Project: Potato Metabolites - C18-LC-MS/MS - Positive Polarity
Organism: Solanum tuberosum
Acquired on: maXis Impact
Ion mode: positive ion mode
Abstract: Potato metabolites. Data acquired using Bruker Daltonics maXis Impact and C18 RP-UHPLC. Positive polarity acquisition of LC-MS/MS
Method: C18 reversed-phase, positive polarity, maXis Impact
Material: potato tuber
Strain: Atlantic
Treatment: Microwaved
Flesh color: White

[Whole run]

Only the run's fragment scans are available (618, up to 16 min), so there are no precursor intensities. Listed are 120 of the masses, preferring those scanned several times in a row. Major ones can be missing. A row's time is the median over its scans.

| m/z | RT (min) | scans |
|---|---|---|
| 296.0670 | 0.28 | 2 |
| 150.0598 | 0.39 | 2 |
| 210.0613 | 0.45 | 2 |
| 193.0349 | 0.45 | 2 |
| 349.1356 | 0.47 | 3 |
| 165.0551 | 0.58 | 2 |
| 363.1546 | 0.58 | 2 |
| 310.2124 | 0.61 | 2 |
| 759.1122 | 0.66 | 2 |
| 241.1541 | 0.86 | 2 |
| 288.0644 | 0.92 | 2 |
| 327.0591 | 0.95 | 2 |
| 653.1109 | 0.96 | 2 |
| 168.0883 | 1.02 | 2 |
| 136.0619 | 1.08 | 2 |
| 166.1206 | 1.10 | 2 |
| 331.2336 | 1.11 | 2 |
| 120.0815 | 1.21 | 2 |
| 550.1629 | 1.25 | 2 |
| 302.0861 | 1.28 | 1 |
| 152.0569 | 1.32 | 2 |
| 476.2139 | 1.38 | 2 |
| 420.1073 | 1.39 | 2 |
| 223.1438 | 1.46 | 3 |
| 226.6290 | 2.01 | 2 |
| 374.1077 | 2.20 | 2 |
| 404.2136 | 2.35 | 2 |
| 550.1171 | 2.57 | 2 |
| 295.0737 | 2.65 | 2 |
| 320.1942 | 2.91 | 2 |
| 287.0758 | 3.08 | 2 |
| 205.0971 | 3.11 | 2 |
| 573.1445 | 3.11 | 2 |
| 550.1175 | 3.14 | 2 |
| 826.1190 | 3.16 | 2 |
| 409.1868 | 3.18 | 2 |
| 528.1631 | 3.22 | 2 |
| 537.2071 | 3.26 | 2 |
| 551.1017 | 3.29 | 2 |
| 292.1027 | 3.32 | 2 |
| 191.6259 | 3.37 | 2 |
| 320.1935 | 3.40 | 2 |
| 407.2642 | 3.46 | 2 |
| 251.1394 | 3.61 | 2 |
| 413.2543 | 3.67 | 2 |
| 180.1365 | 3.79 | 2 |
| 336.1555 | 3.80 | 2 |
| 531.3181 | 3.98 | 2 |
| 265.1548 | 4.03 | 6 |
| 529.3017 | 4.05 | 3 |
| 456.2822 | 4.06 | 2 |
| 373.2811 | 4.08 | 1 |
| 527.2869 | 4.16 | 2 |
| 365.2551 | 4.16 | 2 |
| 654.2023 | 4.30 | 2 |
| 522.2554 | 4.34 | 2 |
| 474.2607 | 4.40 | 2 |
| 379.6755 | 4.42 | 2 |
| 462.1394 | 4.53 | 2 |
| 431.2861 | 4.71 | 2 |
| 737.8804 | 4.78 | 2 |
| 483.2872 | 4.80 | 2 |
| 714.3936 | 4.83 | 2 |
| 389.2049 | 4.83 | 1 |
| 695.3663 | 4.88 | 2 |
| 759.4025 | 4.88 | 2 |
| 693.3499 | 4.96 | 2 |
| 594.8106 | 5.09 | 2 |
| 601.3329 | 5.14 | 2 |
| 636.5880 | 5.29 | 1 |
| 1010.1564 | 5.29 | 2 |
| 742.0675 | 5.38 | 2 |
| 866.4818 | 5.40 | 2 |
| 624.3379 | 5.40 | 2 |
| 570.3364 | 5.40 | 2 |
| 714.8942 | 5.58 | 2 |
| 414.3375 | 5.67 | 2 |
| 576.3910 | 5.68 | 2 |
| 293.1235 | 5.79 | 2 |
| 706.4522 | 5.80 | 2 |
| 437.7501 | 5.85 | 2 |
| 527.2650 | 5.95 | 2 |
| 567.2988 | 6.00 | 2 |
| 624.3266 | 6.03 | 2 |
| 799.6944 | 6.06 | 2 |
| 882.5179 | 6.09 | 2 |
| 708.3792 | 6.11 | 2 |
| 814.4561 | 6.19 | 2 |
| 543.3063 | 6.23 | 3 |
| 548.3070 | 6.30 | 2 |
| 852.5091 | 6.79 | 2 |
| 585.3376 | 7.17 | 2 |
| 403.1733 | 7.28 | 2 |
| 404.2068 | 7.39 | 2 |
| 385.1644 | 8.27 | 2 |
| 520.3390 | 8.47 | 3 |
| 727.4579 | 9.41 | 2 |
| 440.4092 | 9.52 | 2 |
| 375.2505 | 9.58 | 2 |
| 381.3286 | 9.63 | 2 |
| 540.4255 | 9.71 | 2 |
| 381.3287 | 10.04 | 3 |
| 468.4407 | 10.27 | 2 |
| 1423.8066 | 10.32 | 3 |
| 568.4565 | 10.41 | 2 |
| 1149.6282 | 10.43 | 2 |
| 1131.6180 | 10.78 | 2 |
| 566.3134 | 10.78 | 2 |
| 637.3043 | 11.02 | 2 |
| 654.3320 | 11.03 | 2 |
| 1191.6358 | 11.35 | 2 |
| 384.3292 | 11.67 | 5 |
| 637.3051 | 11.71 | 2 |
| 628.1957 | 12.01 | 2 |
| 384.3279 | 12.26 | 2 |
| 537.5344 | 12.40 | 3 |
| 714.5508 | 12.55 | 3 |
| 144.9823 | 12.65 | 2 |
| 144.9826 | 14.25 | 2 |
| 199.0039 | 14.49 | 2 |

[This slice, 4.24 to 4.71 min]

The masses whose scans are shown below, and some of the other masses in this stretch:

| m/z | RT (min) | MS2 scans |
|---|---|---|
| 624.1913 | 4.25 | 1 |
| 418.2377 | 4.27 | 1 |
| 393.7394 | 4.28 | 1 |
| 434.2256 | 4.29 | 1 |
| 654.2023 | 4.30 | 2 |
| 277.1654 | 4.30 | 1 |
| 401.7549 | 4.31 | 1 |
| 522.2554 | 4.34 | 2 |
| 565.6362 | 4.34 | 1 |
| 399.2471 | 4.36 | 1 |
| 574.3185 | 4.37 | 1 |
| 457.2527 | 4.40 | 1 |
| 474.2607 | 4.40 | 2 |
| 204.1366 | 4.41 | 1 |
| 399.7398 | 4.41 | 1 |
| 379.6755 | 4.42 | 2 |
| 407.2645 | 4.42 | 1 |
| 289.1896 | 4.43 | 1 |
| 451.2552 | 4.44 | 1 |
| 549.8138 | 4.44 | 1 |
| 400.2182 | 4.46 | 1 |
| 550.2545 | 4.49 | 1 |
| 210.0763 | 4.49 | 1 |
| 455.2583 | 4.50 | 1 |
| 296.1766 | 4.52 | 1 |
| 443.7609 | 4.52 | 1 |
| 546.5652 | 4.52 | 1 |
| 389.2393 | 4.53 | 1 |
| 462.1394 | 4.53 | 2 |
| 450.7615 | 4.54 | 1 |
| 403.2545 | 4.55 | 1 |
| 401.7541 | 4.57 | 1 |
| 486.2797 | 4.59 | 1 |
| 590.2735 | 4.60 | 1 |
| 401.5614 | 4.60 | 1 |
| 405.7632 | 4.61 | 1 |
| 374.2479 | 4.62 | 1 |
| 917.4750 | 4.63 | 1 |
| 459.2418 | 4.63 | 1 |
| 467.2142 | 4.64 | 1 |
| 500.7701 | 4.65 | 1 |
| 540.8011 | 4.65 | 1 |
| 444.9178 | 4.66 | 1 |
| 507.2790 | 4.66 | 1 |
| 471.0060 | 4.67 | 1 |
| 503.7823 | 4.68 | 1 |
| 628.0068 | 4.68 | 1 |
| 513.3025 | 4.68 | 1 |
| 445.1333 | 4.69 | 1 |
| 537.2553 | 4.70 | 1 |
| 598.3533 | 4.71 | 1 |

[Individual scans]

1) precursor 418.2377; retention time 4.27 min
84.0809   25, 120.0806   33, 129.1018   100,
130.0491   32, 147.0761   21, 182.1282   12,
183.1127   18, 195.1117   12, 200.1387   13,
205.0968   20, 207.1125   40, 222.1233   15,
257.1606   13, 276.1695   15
Candidate ion formulas, none certain: C19H36N3O5S+, score 0.11. By mass alone: 84.0809 C5H10N+.

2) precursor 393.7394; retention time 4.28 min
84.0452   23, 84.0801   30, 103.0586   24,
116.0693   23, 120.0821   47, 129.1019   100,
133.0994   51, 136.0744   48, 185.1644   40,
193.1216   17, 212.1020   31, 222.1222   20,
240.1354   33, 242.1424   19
By mass alone: 116.0693 C5H10NO2+, 84.0801 C5H10N+, 84.0452 C4H6NO+.

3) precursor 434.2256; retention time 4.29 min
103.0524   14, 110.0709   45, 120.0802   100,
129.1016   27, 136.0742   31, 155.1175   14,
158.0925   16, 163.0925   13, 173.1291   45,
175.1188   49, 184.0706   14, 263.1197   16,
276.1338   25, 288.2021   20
Unassigned.

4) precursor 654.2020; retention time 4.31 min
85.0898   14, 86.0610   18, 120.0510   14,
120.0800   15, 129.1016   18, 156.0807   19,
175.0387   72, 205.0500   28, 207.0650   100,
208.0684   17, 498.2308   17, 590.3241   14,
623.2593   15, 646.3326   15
Best ion formula, uncertain: C29H36NO16+.
Peak formulas, by exact mass: 207.0650 = C11H11O4+; 205.0500 = C11H9O4+; 175.0387 = C10H7O3+; 156.0807 = C11H10N+

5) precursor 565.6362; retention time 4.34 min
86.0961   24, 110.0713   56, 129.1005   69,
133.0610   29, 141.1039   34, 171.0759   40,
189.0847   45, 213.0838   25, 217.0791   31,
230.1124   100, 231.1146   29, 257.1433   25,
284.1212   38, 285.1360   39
By mass alone: 86.0961 C5H12N+.

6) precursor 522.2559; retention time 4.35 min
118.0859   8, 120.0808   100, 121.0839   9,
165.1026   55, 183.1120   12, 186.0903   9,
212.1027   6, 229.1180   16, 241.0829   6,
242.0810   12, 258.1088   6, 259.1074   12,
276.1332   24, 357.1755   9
Likely formula C24H35N5O8 ([M+H]+, ion C24H36N5O8+).
Peak formulas, by exact mass: 357.1755 = C15H25N4O6+ loss of C9H11NO2; 276.1332 = C14H18N3O3+; 259.1074 = C14H15N2O3+; 258.1088 = C10H16N3O5+; 242.0810 = C14H12NO3+; 241.0829 = C10H13N2O5+; 229.1180 = C10H17N2O4+; 212.1027 = C9H14N3O3+; 186.0903 = C12H12NO+; 183.1120 = C9H15N2O2+; 165.1026 = C9H13N2O+; 118.0859 = C5H12NO2+
Structure candidates for C24H35N5O8 [M+H]+, most likely first: 0.21 CC(C)C(NC(=O)C(CCC(=O)O)NC(=O)C(CCC(N)=O)NC(=O)C(N)Cc1ccccc1)C(=O)O (in silico); 0.79 other

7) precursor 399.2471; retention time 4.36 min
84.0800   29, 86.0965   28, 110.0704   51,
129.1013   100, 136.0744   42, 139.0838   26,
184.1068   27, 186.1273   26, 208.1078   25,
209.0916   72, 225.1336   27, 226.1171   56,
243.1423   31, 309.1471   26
By mass alone: 86.0965 C5H12N+, 84.0800 C5H10N+.

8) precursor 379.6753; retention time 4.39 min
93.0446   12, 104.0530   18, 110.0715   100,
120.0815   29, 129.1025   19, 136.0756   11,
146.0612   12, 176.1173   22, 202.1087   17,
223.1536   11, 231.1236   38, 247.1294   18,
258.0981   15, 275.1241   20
Unknown.

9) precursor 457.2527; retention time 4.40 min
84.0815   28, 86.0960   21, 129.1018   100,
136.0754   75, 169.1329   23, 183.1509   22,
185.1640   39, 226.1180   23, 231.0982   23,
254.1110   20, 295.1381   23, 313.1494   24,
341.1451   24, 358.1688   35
By mass alone: 86.0960 C5H12N+, 84.0815 C5H10N+.

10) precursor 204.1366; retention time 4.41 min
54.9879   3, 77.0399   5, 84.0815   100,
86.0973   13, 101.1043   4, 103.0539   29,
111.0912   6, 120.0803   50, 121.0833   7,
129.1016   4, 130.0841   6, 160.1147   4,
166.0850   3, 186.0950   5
Candidate ion formulas, none certain: C13H18NO+, score 0.86. If right, neutral C13H17NO, [M+H]+. Under C13H18NO+: assigned ions: 103.0539 C8H7+, 86.0973 C5H12N+, 84.0815 C5H10N+, 77.0399 C6H5+.

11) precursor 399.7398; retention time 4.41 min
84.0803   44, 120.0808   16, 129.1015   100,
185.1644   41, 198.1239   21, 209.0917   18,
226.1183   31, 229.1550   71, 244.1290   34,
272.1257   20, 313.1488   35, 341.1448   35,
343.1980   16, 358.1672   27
By mass alone: 84.0803 C5H10N+.

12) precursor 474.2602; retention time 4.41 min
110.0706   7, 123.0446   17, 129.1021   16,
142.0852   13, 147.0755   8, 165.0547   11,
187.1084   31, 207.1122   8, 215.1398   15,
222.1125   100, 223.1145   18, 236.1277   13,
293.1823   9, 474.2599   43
Tentatively Di-dihydrocaffeoyl spermidine, O=C(CCc1ccc(O)c(O)c1)NCCCCNCCCNC(=O)CCc1ccc(O)c(O)c1 or a related isomer (C25H35N3O6, [M+H]+).
Peak formulas, by exact mass: 474.2599 = precursor; 236.1277 = C13H18NO3+; 222.1125 = C12H16NO3+; 215.1398 = C10H19N2O3+; 207.1122 = C11H15N2O2+; 187.1084 = C8H15N2O3+; 165.0547 = C9H9O3+; 147.0755 = C5H11N2O3+; 142.0852 = C7H12NO2+; 123.0446 = C7H7O2+; 110.0706 = C5H8N3+
Structure candidates for C25H35N3O6 [M+H]+, most likely first: 0.19 Di-dihydrocaffeoyl spermidine, O=C(CCc1ccc(O)c(O)c1)NCCCCNCCCNC(=O)CCc1ccc(O)c(O)c1; 0.07 NCCCN(CCCCNC(=O)CCc1ccc(O)c(O)c1)C(=O)CCc1ccc(O)c(O)c1; 0.74 other

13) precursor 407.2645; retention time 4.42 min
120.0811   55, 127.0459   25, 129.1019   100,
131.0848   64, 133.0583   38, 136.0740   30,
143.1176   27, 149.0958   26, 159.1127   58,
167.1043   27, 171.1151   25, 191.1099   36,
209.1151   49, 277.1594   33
Tentatively isoleucylphenylalanyllysine, CCC(C)C(N)C(=O)NC(Cc1ccccc1)C(=O)NC(CCCCN)C(=O)O or a related isomer (C21H34N4O4, [M+H]+). Likely class: Polypeptides. This scan alone may not settle the call.
Peak formulas, by exact mass: 159.1127 = C7H15N2O2+; 149.0958 = C10H13O+; 143.1176 = C7H15N2O+; 131.0848 = C10H11+

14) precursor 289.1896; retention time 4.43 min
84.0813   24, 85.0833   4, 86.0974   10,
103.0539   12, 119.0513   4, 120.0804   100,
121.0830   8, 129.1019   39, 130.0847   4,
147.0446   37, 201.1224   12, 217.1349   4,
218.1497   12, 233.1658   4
Candidate ion formulas, none certain: C17H25N2O2+, score 0.24. By mass alone: 86.0974 C5H12N+, 84.0813 C5H10N+.

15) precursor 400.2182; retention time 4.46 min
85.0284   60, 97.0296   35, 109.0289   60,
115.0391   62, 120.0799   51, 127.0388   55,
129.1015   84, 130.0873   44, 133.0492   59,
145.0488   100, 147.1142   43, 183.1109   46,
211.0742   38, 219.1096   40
Best ion formula, uncertain: C16H34NO10+. This scan alone may not settle the call.
Peak formulas, by exact mass: 211.0742 = C14H11O2+; 145.0488 = C6H9O4+; 133.0492 = C5H9O4+; 127.0388 = C6H7O3+; 115.0391 = C5H7O3+; 109.0289 = C6H5O2+; 97.0296 = C5H5O2+; 85.0284 = C4H5O2+

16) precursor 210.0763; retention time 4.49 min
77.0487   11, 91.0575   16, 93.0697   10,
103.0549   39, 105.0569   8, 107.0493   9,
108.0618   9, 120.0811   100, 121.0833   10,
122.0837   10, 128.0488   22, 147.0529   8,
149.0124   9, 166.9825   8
Likely formula C10H11NO4 ([M+H]+, ion C10H12NO4+). Likely class: Carboxylic acids and derivatives.
Peak formulas, by exact mass: 128.0488 = C9H6N+; 107.0493 = C7H7O+ loss of C3H5NO3; 103.0549 = C8H7+ loss of C2H5NO4; 93.0697 = C7H9+ loss of C3H3NO4
Structure candidates for C10H11NO4 [M+H]+, most likely first: 0.14 2-(carboxyamino)-3-phenylpropanoic acid, O=C(O)NC(Cc1ccccc1)C(=O)O; 0.86 other

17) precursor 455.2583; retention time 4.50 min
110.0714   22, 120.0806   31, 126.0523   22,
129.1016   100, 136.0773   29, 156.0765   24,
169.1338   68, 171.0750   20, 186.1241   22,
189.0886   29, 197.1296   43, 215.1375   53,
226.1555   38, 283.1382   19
Not annotated.

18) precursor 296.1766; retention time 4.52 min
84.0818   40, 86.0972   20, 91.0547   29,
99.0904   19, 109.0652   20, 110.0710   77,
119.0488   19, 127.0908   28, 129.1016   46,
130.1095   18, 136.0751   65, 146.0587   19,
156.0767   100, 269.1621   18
By mass alone: 99.0904 C5H11N2+, 91.0547 C7H7+, 86.0972 C5H12N+, 84.0818 C5H10N+.

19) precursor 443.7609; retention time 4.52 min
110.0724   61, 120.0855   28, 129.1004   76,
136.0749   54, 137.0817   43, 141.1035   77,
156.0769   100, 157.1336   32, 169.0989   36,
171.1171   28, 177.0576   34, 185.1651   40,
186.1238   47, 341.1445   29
By mass alone: 171.1171 C13H15+, 141.1035 C7H13N2O+.

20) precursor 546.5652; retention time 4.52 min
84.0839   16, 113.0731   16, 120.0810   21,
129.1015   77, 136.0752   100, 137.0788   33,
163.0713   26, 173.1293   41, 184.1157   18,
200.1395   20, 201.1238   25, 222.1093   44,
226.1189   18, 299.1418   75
Unassigned.

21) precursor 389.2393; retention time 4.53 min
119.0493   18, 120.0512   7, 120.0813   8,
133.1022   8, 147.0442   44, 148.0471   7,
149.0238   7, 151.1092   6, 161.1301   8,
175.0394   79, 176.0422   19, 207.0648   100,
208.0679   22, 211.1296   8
By mass alone: 133.1022 C10H13+.

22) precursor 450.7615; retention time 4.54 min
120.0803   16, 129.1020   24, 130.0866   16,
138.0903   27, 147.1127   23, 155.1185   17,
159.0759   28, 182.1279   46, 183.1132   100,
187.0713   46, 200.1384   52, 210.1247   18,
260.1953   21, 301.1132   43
Not annotated.

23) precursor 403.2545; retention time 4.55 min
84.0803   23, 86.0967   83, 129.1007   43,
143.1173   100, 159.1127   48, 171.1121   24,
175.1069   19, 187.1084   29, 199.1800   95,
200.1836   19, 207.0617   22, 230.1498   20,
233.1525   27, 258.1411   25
Likely formula C18H34N4O6 ([M+H]+, ion C18H35N4O6+). This scan alone may not settle the call.
Peak formulas, by exact mass: 233.1525 = C15H21O2+; 230.1498 = C10H20N3O3+ loss of C8H15NO3; 207.0617 = C6H11N2O6+ loss of C12H24N2; 199.1800 = C11H23N2O+; 187.1084 = C8H15N2O3+; 175.1069 = C7H15N2O3+; 171.1121 = C8H15N2O2+; 159.1127 = C7H15N2O2+; 143.1173 = C7H15N2O+; 86.0967 = C5H12N+; 84.0803 = C5H10N+

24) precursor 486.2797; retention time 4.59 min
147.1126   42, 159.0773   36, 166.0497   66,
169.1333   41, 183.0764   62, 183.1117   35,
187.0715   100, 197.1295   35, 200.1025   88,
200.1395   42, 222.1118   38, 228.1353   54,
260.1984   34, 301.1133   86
Unassigned.

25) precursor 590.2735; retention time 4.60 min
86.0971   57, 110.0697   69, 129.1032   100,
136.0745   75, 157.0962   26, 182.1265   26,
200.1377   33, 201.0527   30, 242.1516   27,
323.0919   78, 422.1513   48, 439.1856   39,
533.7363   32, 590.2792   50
By mass alone: 86.0971 C5H12N+.

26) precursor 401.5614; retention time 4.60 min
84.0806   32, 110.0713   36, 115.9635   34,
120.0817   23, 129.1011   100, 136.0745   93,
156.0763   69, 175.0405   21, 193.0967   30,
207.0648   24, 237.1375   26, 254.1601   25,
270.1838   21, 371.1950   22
By mass alone: 84.0806 C5H10N+.

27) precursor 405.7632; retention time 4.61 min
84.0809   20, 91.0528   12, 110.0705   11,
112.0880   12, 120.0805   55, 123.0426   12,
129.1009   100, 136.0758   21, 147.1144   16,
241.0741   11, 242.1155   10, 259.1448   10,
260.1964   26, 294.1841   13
By mass alone: 84.0809 C5H10N+.

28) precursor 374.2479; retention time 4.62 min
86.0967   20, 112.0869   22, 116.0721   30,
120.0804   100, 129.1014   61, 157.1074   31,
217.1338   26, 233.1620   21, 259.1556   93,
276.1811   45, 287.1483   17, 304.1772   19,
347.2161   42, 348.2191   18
By mass alone: 86.0967 C5H12N+.

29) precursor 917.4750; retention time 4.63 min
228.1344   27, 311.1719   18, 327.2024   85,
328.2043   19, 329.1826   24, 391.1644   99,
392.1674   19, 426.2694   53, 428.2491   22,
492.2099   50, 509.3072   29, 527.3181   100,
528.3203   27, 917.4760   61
Likely formula C39H68N10O13S ([M+H]+, ion C39H69N10O13S+). Likely class: Carboxylic acids and derivatives.
Structure candidates for C39H68N10O13S [M+H]+, most likely first: 0.15 CSCCC(NC(=O)C(CO)NC(=O)C1CCCN1C(=O)C(NC(=O)C(NC(=O)C(CCC(N)=O)NC(=O)C(NC(=O)C(N)C(C)C)C(C)C)C(C)C)C(C)O)C(=O)NCC(=O)O (in silico); 0.85 other

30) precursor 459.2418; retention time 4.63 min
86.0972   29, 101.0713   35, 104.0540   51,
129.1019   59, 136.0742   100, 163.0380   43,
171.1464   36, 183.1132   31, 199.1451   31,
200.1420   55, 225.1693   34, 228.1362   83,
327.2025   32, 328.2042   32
By mass alone: 101.0713 C4H9N2O+, 86.0972 C5H12N+.

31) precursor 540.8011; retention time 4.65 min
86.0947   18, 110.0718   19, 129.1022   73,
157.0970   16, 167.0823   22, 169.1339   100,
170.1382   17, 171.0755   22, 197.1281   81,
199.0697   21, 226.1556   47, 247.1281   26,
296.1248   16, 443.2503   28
No confident match or formula.

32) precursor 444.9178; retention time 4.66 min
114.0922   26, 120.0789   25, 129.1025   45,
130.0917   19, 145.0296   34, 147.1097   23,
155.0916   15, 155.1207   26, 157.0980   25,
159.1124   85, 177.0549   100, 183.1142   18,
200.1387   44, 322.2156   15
By mass alone: 114.0922 C6H12NO+.

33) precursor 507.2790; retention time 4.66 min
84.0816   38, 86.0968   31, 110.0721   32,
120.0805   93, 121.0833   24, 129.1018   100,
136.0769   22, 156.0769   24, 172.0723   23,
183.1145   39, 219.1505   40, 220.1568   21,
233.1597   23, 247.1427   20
Best ion formula, uncertain: C25H39N4O7+. The call may need more than this one scan.
Peak formulas, by exact mass: 247.1427 = C14H19N2O2+; 233.1597 = C9H21N4O3+; 219.1505 = C13H19N2O+; 172.0723 = C6H10N3O3+; 156.0769 = C6H10N3O2+; 136.0769 = C8H10NO+; 110.0721 = C5H8N3+; 86.0968 = C5H12N+; 84.0816 = C5H10N+

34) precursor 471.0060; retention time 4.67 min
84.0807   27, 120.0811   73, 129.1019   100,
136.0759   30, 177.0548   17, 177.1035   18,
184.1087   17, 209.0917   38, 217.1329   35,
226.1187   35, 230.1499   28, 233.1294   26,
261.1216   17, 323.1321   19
Candidate ion formulas, none certain: C15H21BrKN4O4S+, score 0.18. By mass alone: 84.0807 C5H10N+.

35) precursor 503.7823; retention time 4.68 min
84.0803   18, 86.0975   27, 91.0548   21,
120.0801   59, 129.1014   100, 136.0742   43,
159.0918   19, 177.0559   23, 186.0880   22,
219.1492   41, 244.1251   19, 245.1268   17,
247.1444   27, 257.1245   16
By mass alone: 91.0548 C7H7+, 86.0975 C5H12N+, 84.0803 C5H10N+.

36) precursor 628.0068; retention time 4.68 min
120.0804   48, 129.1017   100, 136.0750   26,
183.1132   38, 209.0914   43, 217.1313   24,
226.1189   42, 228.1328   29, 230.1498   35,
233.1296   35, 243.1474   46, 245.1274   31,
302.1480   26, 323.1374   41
Unassigned.

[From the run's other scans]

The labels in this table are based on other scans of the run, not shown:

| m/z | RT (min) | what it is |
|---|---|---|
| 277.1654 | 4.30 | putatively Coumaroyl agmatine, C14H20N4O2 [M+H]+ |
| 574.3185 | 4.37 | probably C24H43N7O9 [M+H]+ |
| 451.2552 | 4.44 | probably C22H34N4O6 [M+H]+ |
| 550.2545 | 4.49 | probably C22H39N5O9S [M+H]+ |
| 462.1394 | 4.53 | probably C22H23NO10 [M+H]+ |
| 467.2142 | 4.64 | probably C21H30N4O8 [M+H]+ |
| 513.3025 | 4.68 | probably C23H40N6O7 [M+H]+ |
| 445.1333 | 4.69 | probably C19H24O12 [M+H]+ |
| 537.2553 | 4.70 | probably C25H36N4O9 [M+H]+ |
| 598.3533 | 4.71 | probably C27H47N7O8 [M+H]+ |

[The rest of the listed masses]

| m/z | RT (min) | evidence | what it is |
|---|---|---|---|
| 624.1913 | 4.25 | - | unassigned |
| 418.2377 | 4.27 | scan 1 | unassigned |
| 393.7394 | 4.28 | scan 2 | unassigned |
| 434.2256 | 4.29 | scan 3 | unassigned |
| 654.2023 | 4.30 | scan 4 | tentatively C29H36NO16+ |
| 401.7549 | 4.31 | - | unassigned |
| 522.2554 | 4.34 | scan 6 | probably C24H35N5O8 [M+H]+ |
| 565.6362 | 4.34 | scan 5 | unassigned |
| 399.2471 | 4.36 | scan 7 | unassigned |
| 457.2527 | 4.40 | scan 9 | unassigned |
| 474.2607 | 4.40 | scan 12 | tentatively Di-dihydrocaffeoyl spermidine or an isomer, C25H35N3O6 [M+H]+ |
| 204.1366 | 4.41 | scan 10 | unassigned |
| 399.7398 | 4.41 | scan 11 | unassigned |
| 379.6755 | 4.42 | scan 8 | unassigned |
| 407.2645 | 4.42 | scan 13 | tentatively isoleucylphenylalanyllysine or an isomer, C21H34N4O4 [M+H]+ |
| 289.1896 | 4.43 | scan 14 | unassigned |
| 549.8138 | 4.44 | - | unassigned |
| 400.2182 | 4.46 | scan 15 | tentatively C16H34NO10+ |
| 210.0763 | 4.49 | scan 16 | probably C10H11NO4 [M+H]+ |
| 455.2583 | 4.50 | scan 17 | unassigned |
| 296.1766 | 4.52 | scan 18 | unassigned |
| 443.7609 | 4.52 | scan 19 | unassigned |
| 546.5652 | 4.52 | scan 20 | unassigned |
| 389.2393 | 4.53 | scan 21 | unassigned |
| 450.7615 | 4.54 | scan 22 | unassigned |
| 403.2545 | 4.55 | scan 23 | probably C18H34N4O6 [M+H]+ |
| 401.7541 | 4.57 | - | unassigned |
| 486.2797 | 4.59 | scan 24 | unassigned |
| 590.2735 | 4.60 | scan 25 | unassigned |
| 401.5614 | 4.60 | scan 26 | unassigned |
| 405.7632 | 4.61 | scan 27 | unassigned |
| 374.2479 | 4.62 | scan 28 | unassigned |
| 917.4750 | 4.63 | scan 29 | probably C39H68N10O13S [M+H]+ |
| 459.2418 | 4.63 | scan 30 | unassigned |
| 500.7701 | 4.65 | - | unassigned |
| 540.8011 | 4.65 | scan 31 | unassigned |
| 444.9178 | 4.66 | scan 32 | unassigned |
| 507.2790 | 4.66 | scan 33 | tentatively C25H39N4O7+ |
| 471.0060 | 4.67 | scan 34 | unassigned |
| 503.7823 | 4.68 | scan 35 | unassigned |
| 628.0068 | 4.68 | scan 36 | unassigned |